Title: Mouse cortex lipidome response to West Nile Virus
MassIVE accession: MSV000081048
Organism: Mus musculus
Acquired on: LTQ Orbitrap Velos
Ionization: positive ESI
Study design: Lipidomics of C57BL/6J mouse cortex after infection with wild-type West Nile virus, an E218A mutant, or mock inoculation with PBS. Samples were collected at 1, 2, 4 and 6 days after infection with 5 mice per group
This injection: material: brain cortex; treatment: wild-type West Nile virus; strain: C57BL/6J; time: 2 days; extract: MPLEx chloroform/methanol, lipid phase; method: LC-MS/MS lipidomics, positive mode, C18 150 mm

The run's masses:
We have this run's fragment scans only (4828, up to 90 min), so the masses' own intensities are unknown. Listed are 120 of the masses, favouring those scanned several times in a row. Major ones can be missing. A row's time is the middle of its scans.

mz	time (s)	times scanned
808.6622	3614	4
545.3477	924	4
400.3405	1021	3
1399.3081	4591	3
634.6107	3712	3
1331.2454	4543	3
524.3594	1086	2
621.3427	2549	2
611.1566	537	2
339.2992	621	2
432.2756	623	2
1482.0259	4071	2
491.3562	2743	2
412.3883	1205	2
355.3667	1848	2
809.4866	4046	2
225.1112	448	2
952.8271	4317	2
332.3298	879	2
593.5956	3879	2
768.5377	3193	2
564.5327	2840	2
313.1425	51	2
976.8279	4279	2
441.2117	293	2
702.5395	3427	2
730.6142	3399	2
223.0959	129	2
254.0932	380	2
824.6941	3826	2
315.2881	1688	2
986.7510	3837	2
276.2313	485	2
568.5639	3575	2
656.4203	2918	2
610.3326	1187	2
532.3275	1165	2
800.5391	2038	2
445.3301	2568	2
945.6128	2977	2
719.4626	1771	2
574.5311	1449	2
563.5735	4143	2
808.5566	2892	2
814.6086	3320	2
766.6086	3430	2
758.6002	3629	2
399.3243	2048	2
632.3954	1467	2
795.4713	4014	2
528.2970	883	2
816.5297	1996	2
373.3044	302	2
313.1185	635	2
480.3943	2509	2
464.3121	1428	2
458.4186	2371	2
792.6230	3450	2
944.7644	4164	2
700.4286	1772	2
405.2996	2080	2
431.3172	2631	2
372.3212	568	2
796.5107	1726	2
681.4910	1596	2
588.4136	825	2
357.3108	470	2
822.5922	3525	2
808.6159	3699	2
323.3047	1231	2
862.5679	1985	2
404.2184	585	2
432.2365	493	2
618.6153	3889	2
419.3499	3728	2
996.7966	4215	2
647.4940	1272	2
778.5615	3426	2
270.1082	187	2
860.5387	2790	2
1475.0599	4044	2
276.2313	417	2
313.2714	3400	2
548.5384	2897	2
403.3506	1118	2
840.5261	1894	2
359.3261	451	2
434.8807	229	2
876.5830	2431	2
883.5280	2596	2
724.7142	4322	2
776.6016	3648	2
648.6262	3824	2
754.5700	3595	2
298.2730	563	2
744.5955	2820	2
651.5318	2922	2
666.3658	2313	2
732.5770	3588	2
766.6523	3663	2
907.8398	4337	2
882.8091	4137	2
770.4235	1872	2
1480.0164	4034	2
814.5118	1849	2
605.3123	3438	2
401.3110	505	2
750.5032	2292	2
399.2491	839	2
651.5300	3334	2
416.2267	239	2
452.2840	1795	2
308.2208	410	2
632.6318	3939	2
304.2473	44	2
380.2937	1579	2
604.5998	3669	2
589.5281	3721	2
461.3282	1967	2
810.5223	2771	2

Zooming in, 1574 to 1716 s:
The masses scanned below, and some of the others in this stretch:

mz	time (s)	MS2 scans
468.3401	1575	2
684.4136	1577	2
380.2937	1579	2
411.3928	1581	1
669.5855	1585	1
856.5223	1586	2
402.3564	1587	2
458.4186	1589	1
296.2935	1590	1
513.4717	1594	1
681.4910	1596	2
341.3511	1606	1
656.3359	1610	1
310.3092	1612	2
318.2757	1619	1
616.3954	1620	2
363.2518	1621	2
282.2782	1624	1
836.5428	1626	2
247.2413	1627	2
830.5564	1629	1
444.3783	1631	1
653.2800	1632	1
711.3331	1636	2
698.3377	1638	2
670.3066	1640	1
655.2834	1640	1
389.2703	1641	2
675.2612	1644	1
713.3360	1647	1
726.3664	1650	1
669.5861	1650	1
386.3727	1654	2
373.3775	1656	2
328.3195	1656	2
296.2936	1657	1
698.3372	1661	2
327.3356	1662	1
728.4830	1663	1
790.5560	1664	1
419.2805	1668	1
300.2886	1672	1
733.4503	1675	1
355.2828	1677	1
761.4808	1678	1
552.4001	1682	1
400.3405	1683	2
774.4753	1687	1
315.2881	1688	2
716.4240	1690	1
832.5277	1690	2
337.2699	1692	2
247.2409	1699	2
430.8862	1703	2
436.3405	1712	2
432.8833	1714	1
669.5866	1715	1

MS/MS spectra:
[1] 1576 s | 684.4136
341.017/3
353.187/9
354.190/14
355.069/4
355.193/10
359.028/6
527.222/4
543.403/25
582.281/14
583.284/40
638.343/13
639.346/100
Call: Best ion formula, uncertain: C32H62NO14+. This spectrum alone may not be enough to confirm it.

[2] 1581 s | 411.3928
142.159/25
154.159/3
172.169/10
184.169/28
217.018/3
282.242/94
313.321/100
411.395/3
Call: Fragment formulas: 313.321 C19H41N2O+, 282.242 C17H32NO2+, 184.169 C11H22NO+, 172.169 C10H22NO+, 142.159 C9H20N+. C25H51N2O2+; most likely C25H50N2O2 as [M+H]+. No structure assigned. (p = 0.72) Likely class: Fatty Acyls.

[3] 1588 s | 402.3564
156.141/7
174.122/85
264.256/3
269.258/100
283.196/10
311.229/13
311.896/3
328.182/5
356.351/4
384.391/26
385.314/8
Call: Ion formula C23H48NO4+; adduct and structure open. This scan alone may not settle the call.

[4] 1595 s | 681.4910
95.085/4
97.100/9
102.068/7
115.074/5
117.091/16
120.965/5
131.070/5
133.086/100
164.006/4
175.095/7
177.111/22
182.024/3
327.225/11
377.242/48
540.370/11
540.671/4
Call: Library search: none. No confident formula. Low-mass fragments fit 133.086 C6H13O3+, 131.070 C6H11O3+, 117.091 C6H13O2+, 97.100 C7H13+. Often a marker: 133.086 (polyethylene glycol unit); isomers are possible.

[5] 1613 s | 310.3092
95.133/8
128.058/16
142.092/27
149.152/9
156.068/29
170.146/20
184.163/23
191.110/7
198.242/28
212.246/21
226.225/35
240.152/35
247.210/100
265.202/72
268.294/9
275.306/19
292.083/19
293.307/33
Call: Ion formula C20H40NO+; adduct and structure open. This scan alone may not settle the call.

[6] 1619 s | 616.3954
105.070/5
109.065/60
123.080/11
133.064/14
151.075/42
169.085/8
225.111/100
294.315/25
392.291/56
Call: Peaks explained: 392.291 C20H43NO4P+, 225.111 C12H17O4+, 151.075 C9H11O2+, 109.065 C7H9O+. Best ion formula, uncertain: C32H59NO8P+.

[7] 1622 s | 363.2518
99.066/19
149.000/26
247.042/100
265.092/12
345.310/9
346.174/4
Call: Ion formula C22H35O4+; adduct and structure open. This scan alone may not settle the call. Some main peaks are unassigned, so the spectrum may be mixed.

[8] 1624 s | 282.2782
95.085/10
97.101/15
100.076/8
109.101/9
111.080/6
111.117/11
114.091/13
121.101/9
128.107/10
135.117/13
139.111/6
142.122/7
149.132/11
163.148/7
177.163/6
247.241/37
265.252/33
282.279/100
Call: Assigned ions: 265.252 C18H33O+, 247.241 C18H31+. Tentatively the lipid FA 18:1 amide (C18H35NO, [M+H]+). (p = 0.53)

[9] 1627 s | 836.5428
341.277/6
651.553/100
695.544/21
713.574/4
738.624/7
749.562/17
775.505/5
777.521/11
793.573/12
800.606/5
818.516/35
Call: Best ion formula, uncertain: C46H79NO10P+. This scan alone may not settle the call. (p = 0.69)

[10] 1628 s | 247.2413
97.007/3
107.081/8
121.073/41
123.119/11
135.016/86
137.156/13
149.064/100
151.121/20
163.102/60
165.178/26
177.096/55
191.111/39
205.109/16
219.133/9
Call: Ion formula C18H31+; adduct and structure open. This scan alone may not settle the call. Some main peaks are unassigned, so the spectrum may be mixed.

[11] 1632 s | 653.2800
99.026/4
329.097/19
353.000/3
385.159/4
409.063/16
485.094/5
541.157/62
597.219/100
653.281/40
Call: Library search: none. Formula candidates: C36H42N2NaO8+, score 0.19. Mass differences fit C4H8 to 597.219.

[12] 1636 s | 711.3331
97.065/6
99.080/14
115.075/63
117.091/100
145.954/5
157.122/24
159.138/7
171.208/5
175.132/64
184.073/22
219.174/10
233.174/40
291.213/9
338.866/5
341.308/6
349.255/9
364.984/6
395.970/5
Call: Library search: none. No confident formula. Low-mass fragments fit 159.138 C9H19O2+, 117.091 C6H13O2+, 115.075 C6H11O2+, 99.080 C6H11O+, 97.065 C6H9O+.

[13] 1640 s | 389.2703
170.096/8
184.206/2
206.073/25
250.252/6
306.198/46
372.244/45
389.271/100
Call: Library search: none. Formula candidates: C24H38ClN2+, score 0.48. Mass differences fit NH3 to 372.244. Low-mass fragments fit 170.096 C12H12N+.

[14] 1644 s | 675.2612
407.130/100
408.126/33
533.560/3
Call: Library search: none. Formula candidates: C32H44NaO14+, score 0.14.

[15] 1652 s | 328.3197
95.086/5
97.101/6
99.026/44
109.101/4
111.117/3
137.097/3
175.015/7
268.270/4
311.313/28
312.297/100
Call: Best ion formula, uncertain: C20H42NO2+. Some main peaks are unassigned, so the spectrum may be mixed.

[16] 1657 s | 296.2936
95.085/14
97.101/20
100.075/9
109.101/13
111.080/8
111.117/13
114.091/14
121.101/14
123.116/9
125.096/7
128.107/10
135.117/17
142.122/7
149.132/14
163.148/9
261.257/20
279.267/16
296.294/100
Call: C19H38NO+; most likely C19H37NO as [M+H]+. No structure assigned. (p = 0.88) Likely class: Fatty Acyls.

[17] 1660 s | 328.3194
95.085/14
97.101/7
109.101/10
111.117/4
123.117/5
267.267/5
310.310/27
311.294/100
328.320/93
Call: Likely NAE 18:0, CCCCCCCCCCCCCCCCCC(=O)NCCO or a close isomer (C20H41NO2, [M+H]+). (p = 0.70)

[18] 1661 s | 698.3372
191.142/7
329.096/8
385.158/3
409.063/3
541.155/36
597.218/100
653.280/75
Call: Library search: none. Formula candidates: C34H52NO14+, score 0.14. Mass differences fit C2H7N to 653.280.

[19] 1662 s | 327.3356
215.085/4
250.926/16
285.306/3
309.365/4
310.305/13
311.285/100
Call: Best ion formula, uncertain: C20H43N2O+. Some main peaks are unassigned, so the spectrum may be mixed.

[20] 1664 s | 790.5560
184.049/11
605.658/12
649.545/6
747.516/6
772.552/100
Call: Best ion formula, uncertain: C42H81NO10P+. This scan alone may not settle the call.

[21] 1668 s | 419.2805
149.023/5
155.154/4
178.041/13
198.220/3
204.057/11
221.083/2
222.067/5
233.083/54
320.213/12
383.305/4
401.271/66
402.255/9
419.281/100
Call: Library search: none. Formula candidates: C25H40ClN2O+, score 0.54. If right, neutral C25H39ClN2O, [M+H]+. Assuming C25H40ClN2O+: peaks explained: 402.255 C25H37ClNO+, 401.271 C25H38ClN2+, 320.213 C20H31ClN+, 233.083 C13H14ClN2+, 204.057 C12H11ClN+, 178.041 C10H9ClN+. Mass differences fit NH3 to 402.255, H2O to 401.271.

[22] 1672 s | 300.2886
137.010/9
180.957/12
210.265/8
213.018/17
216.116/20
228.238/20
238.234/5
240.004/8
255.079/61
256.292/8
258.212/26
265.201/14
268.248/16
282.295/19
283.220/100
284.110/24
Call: Ion formula C18H38NO2+; adduct and structure open. Some main peaks are unassigned, so the spectrum may be mixed.

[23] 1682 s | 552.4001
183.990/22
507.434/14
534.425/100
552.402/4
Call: Best ion formula, uncertain: C28H59NO7P+. This scan alone may not settle the call. Some main peaks are unassigned, so the spectrum may be mixed.

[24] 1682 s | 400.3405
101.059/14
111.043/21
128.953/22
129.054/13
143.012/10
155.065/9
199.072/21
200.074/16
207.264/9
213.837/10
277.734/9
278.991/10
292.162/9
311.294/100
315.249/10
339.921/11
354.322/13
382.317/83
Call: Best ion formula, uncertain: C23H46NO4+. This scan alone may not settle the call.

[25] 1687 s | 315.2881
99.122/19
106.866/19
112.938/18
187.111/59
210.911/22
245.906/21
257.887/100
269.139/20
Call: Best ion formula, uncertain: C19H39O3+. This scan alone may not settle the call.

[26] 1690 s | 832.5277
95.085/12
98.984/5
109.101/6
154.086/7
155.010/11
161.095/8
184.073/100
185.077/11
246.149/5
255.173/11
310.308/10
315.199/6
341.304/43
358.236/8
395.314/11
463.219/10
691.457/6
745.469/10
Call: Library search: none. No confident formula. Low-mass fragments fit 154.086 C8H12NO2+, 109.101 C8H13+, 95.085 C7H11+.

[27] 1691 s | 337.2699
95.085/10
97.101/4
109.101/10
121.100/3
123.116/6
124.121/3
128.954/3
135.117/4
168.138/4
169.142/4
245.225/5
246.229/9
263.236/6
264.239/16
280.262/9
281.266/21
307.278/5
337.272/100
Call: Best ion formula, uncertain: C19H38NaO3+. This ion alone may not settle the call.

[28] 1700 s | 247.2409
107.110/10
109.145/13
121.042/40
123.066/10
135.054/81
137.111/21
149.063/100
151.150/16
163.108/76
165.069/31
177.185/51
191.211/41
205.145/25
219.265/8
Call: Ion formula C18H31+; adduct and structure open. This scan alone may not settle the call. Some main peaks are unassigned, so the spectrum may be mixed.

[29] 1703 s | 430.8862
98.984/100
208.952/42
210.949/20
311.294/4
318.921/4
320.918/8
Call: Likely inorganic or metal-containing ion. (p = 0.80)

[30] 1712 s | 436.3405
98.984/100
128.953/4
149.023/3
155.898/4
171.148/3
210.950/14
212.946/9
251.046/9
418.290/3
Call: Best ion formula, uncertain: C26H46NO4+. This scan alone may not settle the call. Some main peaks are unassigned, so the spectrum may be mixed.

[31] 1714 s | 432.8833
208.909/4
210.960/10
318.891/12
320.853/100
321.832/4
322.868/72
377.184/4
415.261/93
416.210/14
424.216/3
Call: Likely inorganic or metal-containing ion. This scan alone may not settle the call. (p = 0.77)

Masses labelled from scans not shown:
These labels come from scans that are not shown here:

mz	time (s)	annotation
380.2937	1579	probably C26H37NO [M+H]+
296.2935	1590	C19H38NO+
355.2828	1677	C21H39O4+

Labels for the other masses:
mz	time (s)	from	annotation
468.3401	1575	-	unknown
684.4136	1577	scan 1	tentatively C32H62NO14+
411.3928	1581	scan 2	probably C25H50N2O2 [M+H]+
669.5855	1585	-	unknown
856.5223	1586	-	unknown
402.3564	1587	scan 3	probably C23H48NO4+
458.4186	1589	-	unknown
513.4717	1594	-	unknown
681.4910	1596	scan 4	unknown
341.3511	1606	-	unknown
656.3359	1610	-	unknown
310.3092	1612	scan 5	probably C20H40NO+
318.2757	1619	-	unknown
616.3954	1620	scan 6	tentatively C32H59NO8P+
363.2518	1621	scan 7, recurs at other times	probably C22H35O4+ (the spectrum may be mixed) (perhaps background, or a peak's tail)
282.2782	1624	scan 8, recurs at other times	tentatively FA 18:1 amide, C18H35NO [M+H]+, usually a lab contaminant (perhaps background, or a peak's tail)
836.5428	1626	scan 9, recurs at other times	tentatively C46H79NO10P+ (perhaps background, or a peak's tail)
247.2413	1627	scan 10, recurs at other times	probably C18H31+ (the spectrum may be mixed) (perhaps background, or a peak's tail)
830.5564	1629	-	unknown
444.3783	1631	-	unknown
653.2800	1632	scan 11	unknown
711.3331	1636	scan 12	unknown
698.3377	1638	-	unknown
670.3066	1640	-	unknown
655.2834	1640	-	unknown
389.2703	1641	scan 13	unknown
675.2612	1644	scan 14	unknown
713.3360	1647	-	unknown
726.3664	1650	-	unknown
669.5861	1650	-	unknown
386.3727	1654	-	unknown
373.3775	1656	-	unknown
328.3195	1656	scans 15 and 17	likely NAE 18:0 or an isomer, C20H41NO2 [M+H]+
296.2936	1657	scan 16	probably C19H37NO [M+H]+
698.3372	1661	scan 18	unknown
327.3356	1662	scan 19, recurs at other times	tentatively C20H43N2O+ (the spectrum may be mixed) (perhaps background, or a peak's tail)
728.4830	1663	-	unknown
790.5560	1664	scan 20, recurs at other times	tentatively C42H81NO10P+ (perhaps background, or a peak's tail)
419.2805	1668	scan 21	unknown
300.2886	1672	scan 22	probably C18H38NO2+ (the spectrum may be mixed)
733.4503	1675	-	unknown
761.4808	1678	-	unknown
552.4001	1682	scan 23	tentatively C28H59NO7P+ (the spectrum may be mixed)
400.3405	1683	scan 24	tentatively C23H46NO4+
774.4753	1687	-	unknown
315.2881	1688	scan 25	tentatively C19H39O3+
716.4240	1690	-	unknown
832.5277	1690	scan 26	unknown
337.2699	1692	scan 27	tentatively C19H38NaO3+
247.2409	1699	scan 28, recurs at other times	probably C18H31+ (the spectrum may be mixed) (perhaps background, or a peak's tail)
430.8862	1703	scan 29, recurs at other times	probably an inorganic or metal-containing ion (perhaps background, or a peak's tail)
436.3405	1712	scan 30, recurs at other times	tentatively C26H46NO4+ (the spectrum may be mixed) (perhaps background, or a peak's tail)
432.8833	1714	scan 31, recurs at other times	probably an inorganic or metal-containing ion (perhaps background, or a peak's tail)
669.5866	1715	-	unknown